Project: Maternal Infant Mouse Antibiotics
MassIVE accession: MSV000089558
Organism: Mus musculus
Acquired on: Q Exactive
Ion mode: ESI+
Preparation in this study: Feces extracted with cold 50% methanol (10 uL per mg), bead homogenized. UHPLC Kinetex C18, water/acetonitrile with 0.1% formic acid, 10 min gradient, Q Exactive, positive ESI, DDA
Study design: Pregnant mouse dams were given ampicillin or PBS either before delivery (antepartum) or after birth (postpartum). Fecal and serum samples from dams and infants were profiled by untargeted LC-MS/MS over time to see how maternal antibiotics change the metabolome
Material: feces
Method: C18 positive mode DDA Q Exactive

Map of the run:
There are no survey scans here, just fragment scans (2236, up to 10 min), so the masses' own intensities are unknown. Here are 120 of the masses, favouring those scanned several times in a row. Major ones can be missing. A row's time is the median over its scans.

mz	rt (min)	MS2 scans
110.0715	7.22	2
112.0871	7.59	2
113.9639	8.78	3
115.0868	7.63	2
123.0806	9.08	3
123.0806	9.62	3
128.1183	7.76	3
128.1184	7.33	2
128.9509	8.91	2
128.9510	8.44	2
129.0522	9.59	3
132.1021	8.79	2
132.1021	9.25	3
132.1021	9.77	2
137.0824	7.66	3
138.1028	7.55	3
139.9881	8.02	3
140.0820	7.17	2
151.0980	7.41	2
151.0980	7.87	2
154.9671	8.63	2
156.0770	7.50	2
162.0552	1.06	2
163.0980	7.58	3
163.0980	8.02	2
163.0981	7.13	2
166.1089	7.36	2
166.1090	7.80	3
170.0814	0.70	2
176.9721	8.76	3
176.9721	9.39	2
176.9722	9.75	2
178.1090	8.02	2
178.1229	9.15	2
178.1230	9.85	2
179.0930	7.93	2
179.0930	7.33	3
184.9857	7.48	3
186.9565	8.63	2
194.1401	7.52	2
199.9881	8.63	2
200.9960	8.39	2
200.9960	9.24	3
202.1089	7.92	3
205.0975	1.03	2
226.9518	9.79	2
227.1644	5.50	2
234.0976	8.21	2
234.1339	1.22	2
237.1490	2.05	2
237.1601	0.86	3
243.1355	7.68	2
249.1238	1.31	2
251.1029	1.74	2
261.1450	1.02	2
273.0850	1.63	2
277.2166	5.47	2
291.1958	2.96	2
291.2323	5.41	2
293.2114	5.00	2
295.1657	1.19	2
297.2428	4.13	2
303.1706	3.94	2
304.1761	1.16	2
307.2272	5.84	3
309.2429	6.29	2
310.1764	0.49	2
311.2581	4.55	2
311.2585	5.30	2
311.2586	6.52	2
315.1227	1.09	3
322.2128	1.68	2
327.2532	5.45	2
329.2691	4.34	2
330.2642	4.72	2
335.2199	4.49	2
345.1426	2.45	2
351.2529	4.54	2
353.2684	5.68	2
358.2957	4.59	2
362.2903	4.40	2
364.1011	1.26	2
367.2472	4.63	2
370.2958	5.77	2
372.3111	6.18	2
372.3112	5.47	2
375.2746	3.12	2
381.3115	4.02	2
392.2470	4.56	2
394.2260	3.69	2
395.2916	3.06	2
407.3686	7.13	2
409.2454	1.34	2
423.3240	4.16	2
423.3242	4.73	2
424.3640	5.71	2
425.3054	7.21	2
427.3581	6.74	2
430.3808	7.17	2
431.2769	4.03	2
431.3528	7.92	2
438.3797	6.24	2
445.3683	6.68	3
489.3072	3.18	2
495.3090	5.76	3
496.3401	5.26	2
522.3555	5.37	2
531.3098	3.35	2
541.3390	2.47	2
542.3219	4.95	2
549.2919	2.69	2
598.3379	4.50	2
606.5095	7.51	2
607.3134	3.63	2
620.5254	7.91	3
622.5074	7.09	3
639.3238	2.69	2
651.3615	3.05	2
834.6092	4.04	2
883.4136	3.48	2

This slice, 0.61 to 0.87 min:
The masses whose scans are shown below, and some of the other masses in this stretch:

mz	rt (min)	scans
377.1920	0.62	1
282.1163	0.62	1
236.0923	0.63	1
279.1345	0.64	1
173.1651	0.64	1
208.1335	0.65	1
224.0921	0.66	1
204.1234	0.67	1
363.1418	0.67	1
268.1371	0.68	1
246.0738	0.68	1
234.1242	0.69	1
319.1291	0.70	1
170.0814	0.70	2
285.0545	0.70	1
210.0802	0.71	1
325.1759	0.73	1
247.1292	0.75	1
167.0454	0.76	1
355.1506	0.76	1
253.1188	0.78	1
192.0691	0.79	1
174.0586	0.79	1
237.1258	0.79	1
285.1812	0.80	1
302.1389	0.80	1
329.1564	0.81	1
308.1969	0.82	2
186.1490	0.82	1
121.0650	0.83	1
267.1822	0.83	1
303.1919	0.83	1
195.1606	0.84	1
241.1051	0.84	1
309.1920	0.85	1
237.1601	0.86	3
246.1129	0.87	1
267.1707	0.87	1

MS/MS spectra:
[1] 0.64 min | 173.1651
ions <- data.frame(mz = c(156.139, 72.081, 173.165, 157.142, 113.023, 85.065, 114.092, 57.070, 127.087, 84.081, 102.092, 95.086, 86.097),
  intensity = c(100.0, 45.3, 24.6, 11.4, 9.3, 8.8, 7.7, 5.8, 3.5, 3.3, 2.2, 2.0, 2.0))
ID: Likely formula C9H20N2O ([M+H]+, ion C9H21N2O+). Confidence 0.98. Likely class: Carboximidic acids and derivatives.
Peak formulas, by exact mass:
- m/z 57.070 C4H9+
- m/z 72.081 C4H10N+
- m/z 85.065 C5H9O+
- m/z 114.092 C6H12NO+
- m/z 156.139 C9H18NO+
- m/z 173.165 C9H21N2O+ (precursor)

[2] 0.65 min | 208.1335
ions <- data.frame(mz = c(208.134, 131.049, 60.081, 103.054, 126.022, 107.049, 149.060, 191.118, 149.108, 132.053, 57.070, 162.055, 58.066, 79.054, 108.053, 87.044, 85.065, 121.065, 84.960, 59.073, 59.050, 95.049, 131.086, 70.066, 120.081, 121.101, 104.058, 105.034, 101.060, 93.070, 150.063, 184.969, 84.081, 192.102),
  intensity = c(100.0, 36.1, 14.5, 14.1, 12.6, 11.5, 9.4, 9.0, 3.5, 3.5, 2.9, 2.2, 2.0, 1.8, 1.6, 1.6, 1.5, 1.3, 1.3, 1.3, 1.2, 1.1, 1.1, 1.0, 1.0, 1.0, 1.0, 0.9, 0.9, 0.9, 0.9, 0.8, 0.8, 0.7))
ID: The ion is C12H18NO2+. Confidence 1.00.
Peak formulas, by exact mass:
- m/z 57.070 C4H9+
- m/z 58.066 C3H8N+
- m/z 60.081 C3H10N+
- m/z 79.054 C6H7+
- m/z 85.065 C5H9O+
- m/z 87.044 C4H7O2+
- m/z 103.054 C8H7+
- m/z 107.049 C7H7O+
- m/z 131.049 C9H7O+
- m/z 149.060 C9H9O2+
- m/z 208.134 C12H18NO2+ (precursor)

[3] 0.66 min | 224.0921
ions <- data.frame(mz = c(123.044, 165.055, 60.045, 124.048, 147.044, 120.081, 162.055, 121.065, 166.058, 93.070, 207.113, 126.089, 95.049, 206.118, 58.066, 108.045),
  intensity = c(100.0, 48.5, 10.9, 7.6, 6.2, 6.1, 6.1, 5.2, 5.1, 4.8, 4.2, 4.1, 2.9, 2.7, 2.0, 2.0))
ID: Likely formula C11H13NO4 ([M+H]+, ion C11H14NO4+). Confidence 0.99.
Peak formulas, by exact mass:
- m/z 60.045 C2H6NO+
- m/z 93.070 C7H9+
- m/z 120.081 C8H10N+
- m/z 121.065 C8H9O+
- m/z 123.044 C7H7O2+
- m/z 147.044 C9H7O2+
- m/z 162.055 C9H8NO2+
- m/z 165.055 C9H9O3+
Chance of each structure for C11H13NO4 [M+H]+:
- 3-acetamido-3-(4-hydroxyphenyl)propanoic acid, CC(=O)NC(CC(=O)O)c1ccc(O)cc1 (in silico) 0.12
- not listed 0.88

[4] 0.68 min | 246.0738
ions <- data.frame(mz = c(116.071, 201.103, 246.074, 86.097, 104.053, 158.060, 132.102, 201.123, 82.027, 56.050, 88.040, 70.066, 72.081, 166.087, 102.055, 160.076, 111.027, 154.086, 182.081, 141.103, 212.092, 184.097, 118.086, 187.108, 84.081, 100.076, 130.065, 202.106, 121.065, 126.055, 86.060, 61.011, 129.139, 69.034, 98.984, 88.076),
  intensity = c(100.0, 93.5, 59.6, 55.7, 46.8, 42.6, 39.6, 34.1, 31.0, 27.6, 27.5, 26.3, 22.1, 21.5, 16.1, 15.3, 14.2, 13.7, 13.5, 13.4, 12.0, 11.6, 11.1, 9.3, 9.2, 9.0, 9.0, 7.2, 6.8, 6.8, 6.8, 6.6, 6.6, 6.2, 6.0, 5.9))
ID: Elutes with scan 3, and together they fit one molecule, C11H13NO4, as [M+H]+ there and [M+Na]+ here. That would make the ion C11H13NNaO4+.
Peak formulas, by exact mass:
- m/z 56.050 C3H6N+
- m/z 69.034 C4H5O+
- m/z 70.066 C4H8N+
- m/z 72.081 C4H10N+
- m/z 82.027 C2H5NNaO+
- m/z 84.081 C5H10N+
- m/z 86.060 C4H8NO+
- m/z 88.040 C3H6NO2+
- m/z 88.076 C4H10NO+
- m/z 100.076 C5H10NO+
- m/z 102.055 C4H8NO2+
- m/z 116.071 C5H10NO2+
- m/z 121.065 C8H9O+
- m/z 126.055 C6H8NO2+
- m/z 130.065 C9H8N+
- m/z 154.086 C8H12NO2+
- m/z 158.060 C10H8NO+
- m/z 160.076 C10H10NO+
- m/z 166.087 C9H12NO2+
- m/z 182.081 C9H12NO3+
- m/z 246.074 C11H13NNaO4+ (precursor)

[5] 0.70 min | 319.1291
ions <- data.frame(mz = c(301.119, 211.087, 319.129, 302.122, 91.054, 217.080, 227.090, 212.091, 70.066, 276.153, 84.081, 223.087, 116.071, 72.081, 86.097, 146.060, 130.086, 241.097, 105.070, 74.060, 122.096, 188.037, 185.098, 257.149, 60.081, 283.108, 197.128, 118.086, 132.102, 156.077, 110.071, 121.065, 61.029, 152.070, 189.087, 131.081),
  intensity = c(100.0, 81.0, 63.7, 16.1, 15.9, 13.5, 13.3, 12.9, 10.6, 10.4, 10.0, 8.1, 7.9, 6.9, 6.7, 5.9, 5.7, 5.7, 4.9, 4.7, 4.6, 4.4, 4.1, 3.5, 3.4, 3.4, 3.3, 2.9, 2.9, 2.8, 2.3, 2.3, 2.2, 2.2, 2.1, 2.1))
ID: Likely formula C16H18N2O5 ([M+H]+, ion C16H19N2O5+). Confidence 0.77.
Peak formulas, by exact mass:
- m/z 70.066 C4H8N+
- m/z 72.081 C4H10N+
- m/z 74.060 C3H8NO+
- m/z 84.081 C5H10N+
- m/z 86.097 C5H12N+
- m/z 91.054 C7H7+
- m/z 105.070 C8H9+
- m/z 116.071 C5H10NO2+
- m/z 122.096 C8H12N+
- m/z 130.086 C6H12NO2+
- m/z 146.060 C9H8NO+
- m/z 211.087 C13H11N2O+
- m/z 223.087 C14H11N2O+
- m/z 241.097 C14H13N2O2+
- m/z 301.119 C16H17N2O4+
- m/z 319.129 C16H19N2O5+ (precursor)
Chance of each structure for C16H18N2O5 [M+H]+:
- 1-(9H-pyrido[3,4-b]indol-1-yl)pentane-1,2,3,4,5-pentol, OCC(O)C(O)C(O)C(O)c1nccc2c1[nH]c1ccccc12 (in silico) 0.11
- OCc1cc2c([nH]c3ccccc32)c(C(O)C(O)C(O)CO)n1 0.06
- 1-(1H-perimidin-2-yl)pentane-1,2,3,4,5-pentol, OCC(O)C(O)C(O)C(O)C1=Nc2cccc3cccc(c23)N1 0.04
- not listed 0.79

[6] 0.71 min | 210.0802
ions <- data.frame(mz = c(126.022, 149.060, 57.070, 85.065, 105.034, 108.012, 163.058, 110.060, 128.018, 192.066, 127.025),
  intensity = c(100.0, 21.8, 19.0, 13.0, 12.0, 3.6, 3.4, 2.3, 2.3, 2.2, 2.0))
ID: Likely formula C7H15NO4S ([M+H]+, ion C7H16NO4S+). Confidence 0.97. Likely class: Fatty Acyls.
Peak formulas, by exact mass:
- m/z 57.070 C4H9+
- m/z 85.065 C5H9O+
- m/z 105.034 C7H5O+
- m/z 126.022 C2H8NO3S+

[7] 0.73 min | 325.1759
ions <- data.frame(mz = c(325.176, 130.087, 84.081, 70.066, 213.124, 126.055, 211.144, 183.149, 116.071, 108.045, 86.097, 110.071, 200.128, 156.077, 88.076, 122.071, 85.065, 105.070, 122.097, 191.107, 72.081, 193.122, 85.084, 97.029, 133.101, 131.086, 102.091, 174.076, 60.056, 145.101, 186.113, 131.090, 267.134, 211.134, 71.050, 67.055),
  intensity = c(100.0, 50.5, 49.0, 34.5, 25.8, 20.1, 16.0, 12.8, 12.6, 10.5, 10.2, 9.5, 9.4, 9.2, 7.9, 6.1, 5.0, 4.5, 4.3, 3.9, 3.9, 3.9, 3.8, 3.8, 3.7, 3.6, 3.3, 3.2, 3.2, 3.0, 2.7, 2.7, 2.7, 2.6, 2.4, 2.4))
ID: Best ion formula, uncertain: C16H25N2O5+. This ion alone may not settle the call. Confidence 0.88.
Peak formulas, by exact mass:
- m/z 67.055 C5H7+
- m/z 70.066 C4H8N+
- m/z 71.050 C4H7O+
- m/z 72.081 C4H10N+
- m/z 84.081 C5H10N+
- m/z 85.065 C5H9O+
- m/z 86.097 C5H12N+
- m/z 88.076 C4H10NO+
- m/z 97.029 C5H5O2+
- m/z 102.091 C5H12NO+
- m/z 105.070 C8H9+
- m/z 108.045 C6H6NO+
- m/z 116.071 C5H10NO2+
- m/z 122.097 C8H12N+
- m/z 126.055 C6H8NO2+
- m/z 130.087 C6H12NO2+
- m/z 131.086 C10H11+
- m/z 145.101 C11H13+
- m/z 174.076 C7H12NO4+
- m/z 183.149 C10H19N2O+
- m/z 186.113 C9H16NO3+
- m/z 191.107 C12H15O2+
- m/z 193.122 C12H17O2+
- m/z 200.128 C10H18NO3+
- m/z 211.144 C11H19N2O2+
- m/z 213.124 C10H17N2O3+
- m/z 267.134 C13H19N2O4+
- m/z 325.176 C16H25N2O5+ (precursor)

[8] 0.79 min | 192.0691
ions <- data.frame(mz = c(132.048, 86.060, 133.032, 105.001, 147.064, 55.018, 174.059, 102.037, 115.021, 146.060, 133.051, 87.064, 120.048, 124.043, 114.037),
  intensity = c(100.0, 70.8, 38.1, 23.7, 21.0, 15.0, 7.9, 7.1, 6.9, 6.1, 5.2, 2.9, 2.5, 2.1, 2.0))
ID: The ion is C7H14NO3S+. Confidence 0.99.
Peak formulas, by exact mass:
- m/z 55.018 C3H3O+
- m/z 86.060 C4H8NO+
- m/z 102.037 C4H8NS+
- m/z 105.001 C3H5O2S+
- m/z 115.021 C5H7OS+
- m/z 132.048 C5H10NOS+
- m/z 133.032 C5H9O2S+
- m/z 174.059 C7H12NO2S+

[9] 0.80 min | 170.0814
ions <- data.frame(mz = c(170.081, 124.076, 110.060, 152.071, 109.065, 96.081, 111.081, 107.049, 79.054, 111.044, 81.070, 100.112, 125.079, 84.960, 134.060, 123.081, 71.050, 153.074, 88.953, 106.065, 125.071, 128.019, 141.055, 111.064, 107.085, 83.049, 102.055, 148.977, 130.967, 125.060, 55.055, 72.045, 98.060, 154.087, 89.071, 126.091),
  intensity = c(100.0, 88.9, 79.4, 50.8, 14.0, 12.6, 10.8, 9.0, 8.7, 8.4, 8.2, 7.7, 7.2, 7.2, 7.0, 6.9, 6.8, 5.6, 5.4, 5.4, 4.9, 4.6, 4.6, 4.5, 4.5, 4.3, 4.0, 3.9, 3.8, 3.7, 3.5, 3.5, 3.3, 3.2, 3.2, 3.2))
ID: The ion is C8H12NO3+. Confidence 0.99.
Peak formulas, by exact mass:
- m/z 71.050 C4H7O+
- m/z 79.054 C6H7+
- m/z 81.070 C6H9+
- m/z 83.049 C5H7O+
- m/z 96.081 C6H10N+
- m/z 102.055 C4H8NO2+
- m/z 106.065 C7H8N+
- m/z 107.049 C7H7O+
- m/z 109.065 C7H9O+
- m/z 110.060 C6H8NO+
- m/z 111.044 C6H7O2+
- m/z 111.081 C7H11O+
- m/z 124.076 C7H10NO+
- m/z 125.060 C7H9O2+
- m/z 134.060 C8H8NO+
- m/z 141.055 C7H9O3+
- m/z 152.071 C8H10NO2+
- m/z 170.081 C8H12NO3+ (precursor)

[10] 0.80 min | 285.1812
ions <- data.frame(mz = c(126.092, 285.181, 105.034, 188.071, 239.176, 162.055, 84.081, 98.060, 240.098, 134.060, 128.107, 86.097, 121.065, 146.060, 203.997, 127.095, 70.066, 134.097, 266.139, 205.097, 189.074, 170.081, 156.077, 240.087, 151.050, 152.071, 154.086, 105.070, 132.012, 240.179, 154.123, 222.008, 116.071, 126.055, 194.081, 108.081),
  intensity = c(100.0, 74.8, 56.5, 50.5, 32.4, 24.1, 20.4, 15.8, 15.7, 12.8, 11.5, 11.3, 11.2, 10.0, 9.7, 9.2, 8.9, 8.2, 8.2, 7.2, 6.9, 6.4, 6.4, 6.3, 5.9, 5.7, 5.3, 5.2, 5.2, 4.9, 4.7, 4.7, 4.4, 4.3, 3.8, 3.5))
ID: The ion is C14H25N2O4+. Confidence 0.92.
Peak formulas, by exact mass:
- m/z 70.066 C4H8N+
- m/z 84.081 C5H10N+
- m/z 86.097 C5H12N+
- m/z 98.060 C5H8NO+
- m/z 105.034 C7H5O+
- m/z 105.070 C8H9+
- m/z 116.071 C5H10NO2+
- m/z 121.065 C8H9O+
- m/z 126.055 C6H8NO2+
- m/z 126.092 C7H12NO+
- m/z 128.107 C7H14NO+
- m/z 134.060 C8H8NO+
- m/z 134.097 C9H12N+
- m/z 146.060 C9H8NO+
- m/z 151.050 C7H7N2O2+
- m/z 152.071 C8H10NO2+
- m/z 154.086 C8H12NO2+
- m/z 154.123 C9H16NO+
- m/z 170.081 C8H12NO3+
- m/z 205.097 C11H13N2O2+
- m/z 239.176 C13H23N2O2+
- m/z 285.181 C14H25N2O4+ (precursor)

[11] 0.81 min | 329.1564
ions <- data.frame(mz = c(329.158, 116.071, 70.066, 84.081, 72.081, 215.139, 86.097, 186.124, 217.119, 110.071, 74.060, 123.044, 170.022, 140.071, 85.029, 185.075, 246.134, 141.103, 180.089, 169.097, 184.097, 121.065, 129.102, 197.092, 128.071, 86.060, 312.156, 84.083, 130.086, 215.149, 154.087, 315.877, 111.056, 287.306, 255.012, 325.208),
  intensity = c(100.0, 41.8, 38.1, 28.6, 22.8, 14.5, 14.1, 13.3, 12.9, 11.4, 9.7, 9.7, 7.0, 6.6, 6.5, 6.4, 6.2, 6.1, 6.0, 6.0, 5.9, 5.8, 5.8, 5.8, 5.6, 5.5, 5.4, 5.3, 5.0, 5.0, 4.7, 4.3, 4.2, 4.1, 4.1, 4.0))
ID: Fragments with one fitting formula: 130.086 C6H12NO2+, 129.102 C6H13N2O+, 128.071 C6H10NO2+, 123.044 C7H7O2+, 121.065 C8H9O+, 116.071 C5H10NO2+, 111.056 C5H7N2O+, 110.071 C5H8N3+, 86.097 C5H12N+, 86.060 C4H8NO+, 85.029 C4H5O2+, 84.081 C5H10N+, 74.060 C3H8NO+, 72.081 C4H10N+, 70.066 C4H8N+. Often a marker: 110.071 (histidine immonium), 86.097 (leucine or isoleucine immonium), 84.081 (lysine or pipecolate immonium); isomers are possible.

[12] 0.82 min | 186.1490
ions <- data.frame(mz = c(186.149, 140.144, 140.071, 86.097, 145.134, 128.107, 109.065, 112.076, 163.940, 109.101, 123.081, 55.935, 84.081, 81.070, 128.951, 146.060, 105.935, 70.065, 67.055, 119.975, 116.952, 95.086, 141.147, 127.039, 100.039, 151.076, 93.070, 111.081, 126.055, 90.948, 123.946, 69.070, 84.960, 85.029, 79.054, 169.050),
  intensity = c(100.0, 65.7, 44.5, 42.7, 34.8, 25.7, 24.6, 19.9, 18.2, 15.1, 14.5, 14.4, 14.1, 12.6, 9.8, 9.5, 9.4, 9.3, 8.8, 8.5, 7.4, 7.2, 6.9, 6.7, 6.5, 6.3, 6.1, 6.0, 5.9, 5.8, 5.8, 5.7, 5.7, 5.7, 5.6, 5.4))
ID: Likely formula C10H19NO2 ([M+H]+, ion C10H20NO2+). Confidence 0.83.
Peak formulas, by exact mass:
- m/z 67.055 C5H7+
- m/z 69.070 C5H9+
- m/z 70.065 C4H8N+
- m/z 79.054 C6H7+
- m/z 81.070 C6H9+
- m/z 84.081 C5H10N+
- m/z 85.029 C4H5O2+
- m/z 86.097 C5H12N+
- m/z 93.070 C7H9+
- m/z 95.086 C7H11+
- m/z 100.039 C4H6NO2+
- m/z 109.065 C7H9O+
- m/z 109.101 C8H13+
- m/z 111.081 C7H11O+
- m/z 112.076 C6H10NO+
- m/z 123.081 C8H11O+
- m/z 128.107 C7H14NO+
- m/z 140.144 C9H18N+
- m/z 186.149 C10H20NO2+ (precursor)

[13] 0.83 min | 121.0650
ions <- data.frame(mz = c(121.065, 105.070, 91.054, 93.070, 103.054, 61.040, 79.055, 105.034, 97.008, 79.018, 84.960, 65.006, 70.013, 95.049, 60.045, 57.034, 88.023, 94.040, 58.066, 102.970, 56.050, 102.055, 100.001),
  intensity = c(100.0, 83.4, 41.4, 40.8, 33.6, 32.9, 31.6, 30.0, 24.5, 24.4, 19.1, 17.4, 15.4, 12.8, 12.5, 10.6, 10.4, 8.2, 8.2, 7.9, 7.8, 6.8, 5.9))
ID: The ion is C8H9O+. Confidence 1.00.
Peak formulas, by exact mass:
- m/z 57.034 C3H5O+
- m/z 79.018 C5H3O+
- m/z 79.055 C6H7+
- m/z 91.054 C7H7+
- m/z 93.070 C7H9+
- m/z 95.049 C6H7O+
- m/z 103.054 C8H7+
- m/z 105.034 C7H5O+
- m/z 121.065 C8H9O+ (precursor)

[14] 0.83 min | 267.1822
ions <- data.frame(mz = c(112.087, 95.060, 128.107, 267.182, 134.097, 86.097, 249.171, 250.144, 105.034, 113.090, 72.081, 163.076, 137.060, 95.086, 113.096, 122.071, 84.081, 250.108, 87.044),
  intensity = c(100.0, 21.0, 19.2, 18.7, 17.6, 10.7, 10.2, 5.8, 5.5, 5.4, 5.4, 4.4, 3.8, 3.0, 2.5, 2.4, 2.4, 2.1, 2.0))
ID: Likely formula C13H22N4O2 ([M+H]+, ion C13H23N4O2+). Confidence 0.95.
Peak formulas, by exact mass:
- m/z 72.081 C4H10N+
- m/z 86.097 C5H12N+
- m/z 95.060 C5H7N2+
- m/z 105.034 C7H5O+
- m/z 112.087 C5H10N3+
- m/z 128.107 C7H14NO+
- m/z 134.097 C9H12N+
- m/z 163.076 C10H11O2+
- m/z 249.171 C13H21N4O+
- m/z 267.182 C13H23N4O2+ (precursor)
Chance of each structure for C13H22N4O2 [M+H]+:
- CC(=O)NC(CC(C)C)C(=O)NCCc1cnc[nH]1 (in silico) 0.05
- CCC(=O)NC(C(=O)NCCc1cnc[nH]1)C(C)C (in silico) 0.03
- CCC(C)C(NC(C)=O)C(=O)NCCc1cnc[nH]1 (in silico) 0.03
- not listed 0.89

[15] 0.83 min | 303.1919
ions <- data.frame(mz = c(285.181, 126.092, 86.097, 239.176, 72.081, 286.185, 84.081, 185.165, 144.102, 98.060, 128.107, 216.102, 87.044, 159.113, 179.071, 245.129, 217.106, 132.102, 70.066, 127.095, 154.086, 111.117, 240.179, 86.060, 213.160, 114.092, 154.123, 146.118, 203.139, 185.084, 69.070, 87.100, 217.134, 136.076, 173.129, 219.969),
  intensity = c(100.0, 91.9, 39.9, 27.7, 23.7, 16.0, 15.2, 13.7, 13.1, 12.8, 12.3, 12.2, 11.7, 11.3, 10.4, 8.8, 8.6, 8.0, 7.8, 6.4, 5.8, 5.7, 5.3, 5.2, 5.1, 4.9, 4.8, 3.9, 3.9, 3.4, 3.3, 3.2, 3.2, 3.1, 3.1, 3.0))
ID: Likely formula C14H26N2O5 ([M+H]+, ion C14H27N2O5+). Confidence 0.97.
Peak formulas, by exact mass:
- m/z 70.066 C4H8N+
- m/z 72.081 C4H10N+
- m/z 84.081 C5H10N+
- m/z 86.060 C4H8NO+
- m/z 86.097 C5H12N+
- m/z 87.044 C4H7O2+
- m/z 98.060 C5H8NO+
- m/z 111.117 C8H15+
- m/z 114.092 C6H12NO+
- m/z 126.092 C7H12NO+
- m/z 128.107 C7H14NO+
- m/z 132.102 C6H14NO2+
- m/z 144.102 C7H14NO2+
- m/z 154.086 C8H12NO2+
- m/z 154.123 C9H16NO+
- m/z 159.113 C7H15N2O2+
- m/z 185.165 C10H21N2O+
- m/z 213.160 C11H21N2O2+
- m/z 239.176 C13H23N2O2+
- m/z 285.181 C14H25N2O4+

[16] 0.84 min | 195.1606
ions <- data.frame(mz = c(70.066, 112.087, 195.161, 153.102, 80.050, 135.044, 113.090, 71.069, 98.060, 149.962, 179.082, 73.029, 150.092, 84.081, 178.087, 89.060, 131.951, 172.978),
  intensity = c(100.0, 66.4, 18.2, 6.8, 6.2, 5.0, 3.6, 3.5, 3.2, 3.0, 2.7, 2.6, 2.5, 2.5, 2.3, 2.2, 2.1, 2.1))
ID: Best ion formula, uncertain: C10H19N4+. Confidence 0.53.
Peak formulas, by exact mass:
- m/z 70.066 C4H8N+
- m/z 80.050 C5H6N+
- m/z 112.087 C5H10N3+
- m/z 195.161 C10H19N4+ (precursor)

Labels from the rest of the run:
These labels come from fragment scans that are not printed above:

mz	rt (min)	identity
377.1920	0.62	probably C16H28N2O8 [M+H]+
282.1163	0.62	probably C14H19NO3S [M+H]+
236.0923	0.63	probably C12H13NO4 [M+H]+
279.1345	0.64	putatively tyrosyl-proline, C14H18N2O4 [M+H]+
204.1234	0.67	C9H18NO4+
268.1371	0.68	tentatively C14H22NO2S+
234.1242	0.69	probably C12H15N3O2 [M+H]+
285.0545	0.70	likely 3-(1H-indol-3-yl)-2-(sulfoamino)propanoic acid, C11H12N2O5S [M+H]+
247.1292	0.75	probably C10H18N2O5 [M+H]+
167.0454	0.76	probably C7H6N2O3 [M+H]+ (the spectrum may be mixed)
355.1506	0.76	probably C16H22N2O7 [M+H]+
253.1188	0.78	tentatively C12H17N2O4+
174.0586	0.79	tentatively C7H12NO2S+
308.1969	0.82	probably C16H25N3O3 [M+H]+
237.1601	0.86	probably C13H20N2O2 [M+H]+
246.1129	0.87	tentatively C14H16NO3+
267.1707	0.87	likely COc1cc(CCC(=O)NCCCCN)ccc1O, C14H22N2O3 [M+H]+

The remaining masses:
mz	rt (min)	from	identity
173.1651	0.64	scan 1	probably C9H20N2O [M+H]+
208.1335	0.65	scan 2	C12H18NO2+
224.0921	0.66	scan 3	probably C11H13NO4 [M+H]+
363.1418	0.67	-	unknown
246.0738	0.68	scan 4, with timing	probably [M+Na]+ of the molecule that gives 224.0921 (C11H13NO4)
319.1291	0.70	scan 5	probably C16H18N2O5 [M+H]+
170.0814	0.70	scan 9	C8H12NO3+
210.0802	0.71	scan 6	probably C7H15NO4S [M+H]+
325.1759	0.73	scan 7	tentatively C16H25N2O5+
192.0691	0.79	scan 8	C7H14NO3S+
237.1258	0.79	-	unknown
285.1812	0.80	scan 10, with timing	probably [M+H-H2O]+ of the molecule that gives 303.1919 (C14H26N2O5)
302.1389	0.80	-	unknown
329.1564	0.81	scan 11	unknown
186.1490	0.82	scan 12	probably C10H19NO2 [M+H]+
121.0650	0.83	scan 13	C8H9O+
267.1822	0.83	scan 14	probably C13H22N4O2 [M+H]+
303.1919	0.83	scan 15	probably C14H26N2O5 [M+H]+
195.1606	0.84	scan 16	tentatively C10H19N4+
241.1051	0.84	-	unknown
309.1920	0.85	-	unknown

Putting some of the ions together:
- At 0.66 min, 2 masses probably come from one molecule, C11H13NO4: 224.0921 [M+H]+ and 246.0738 [M+Na]+.
- At 0.83 min, 2 masses probably come from one molecule, C14H26N2O5: 303.1919 [M+H]+ and 285.1812 [M+H-H2O]+.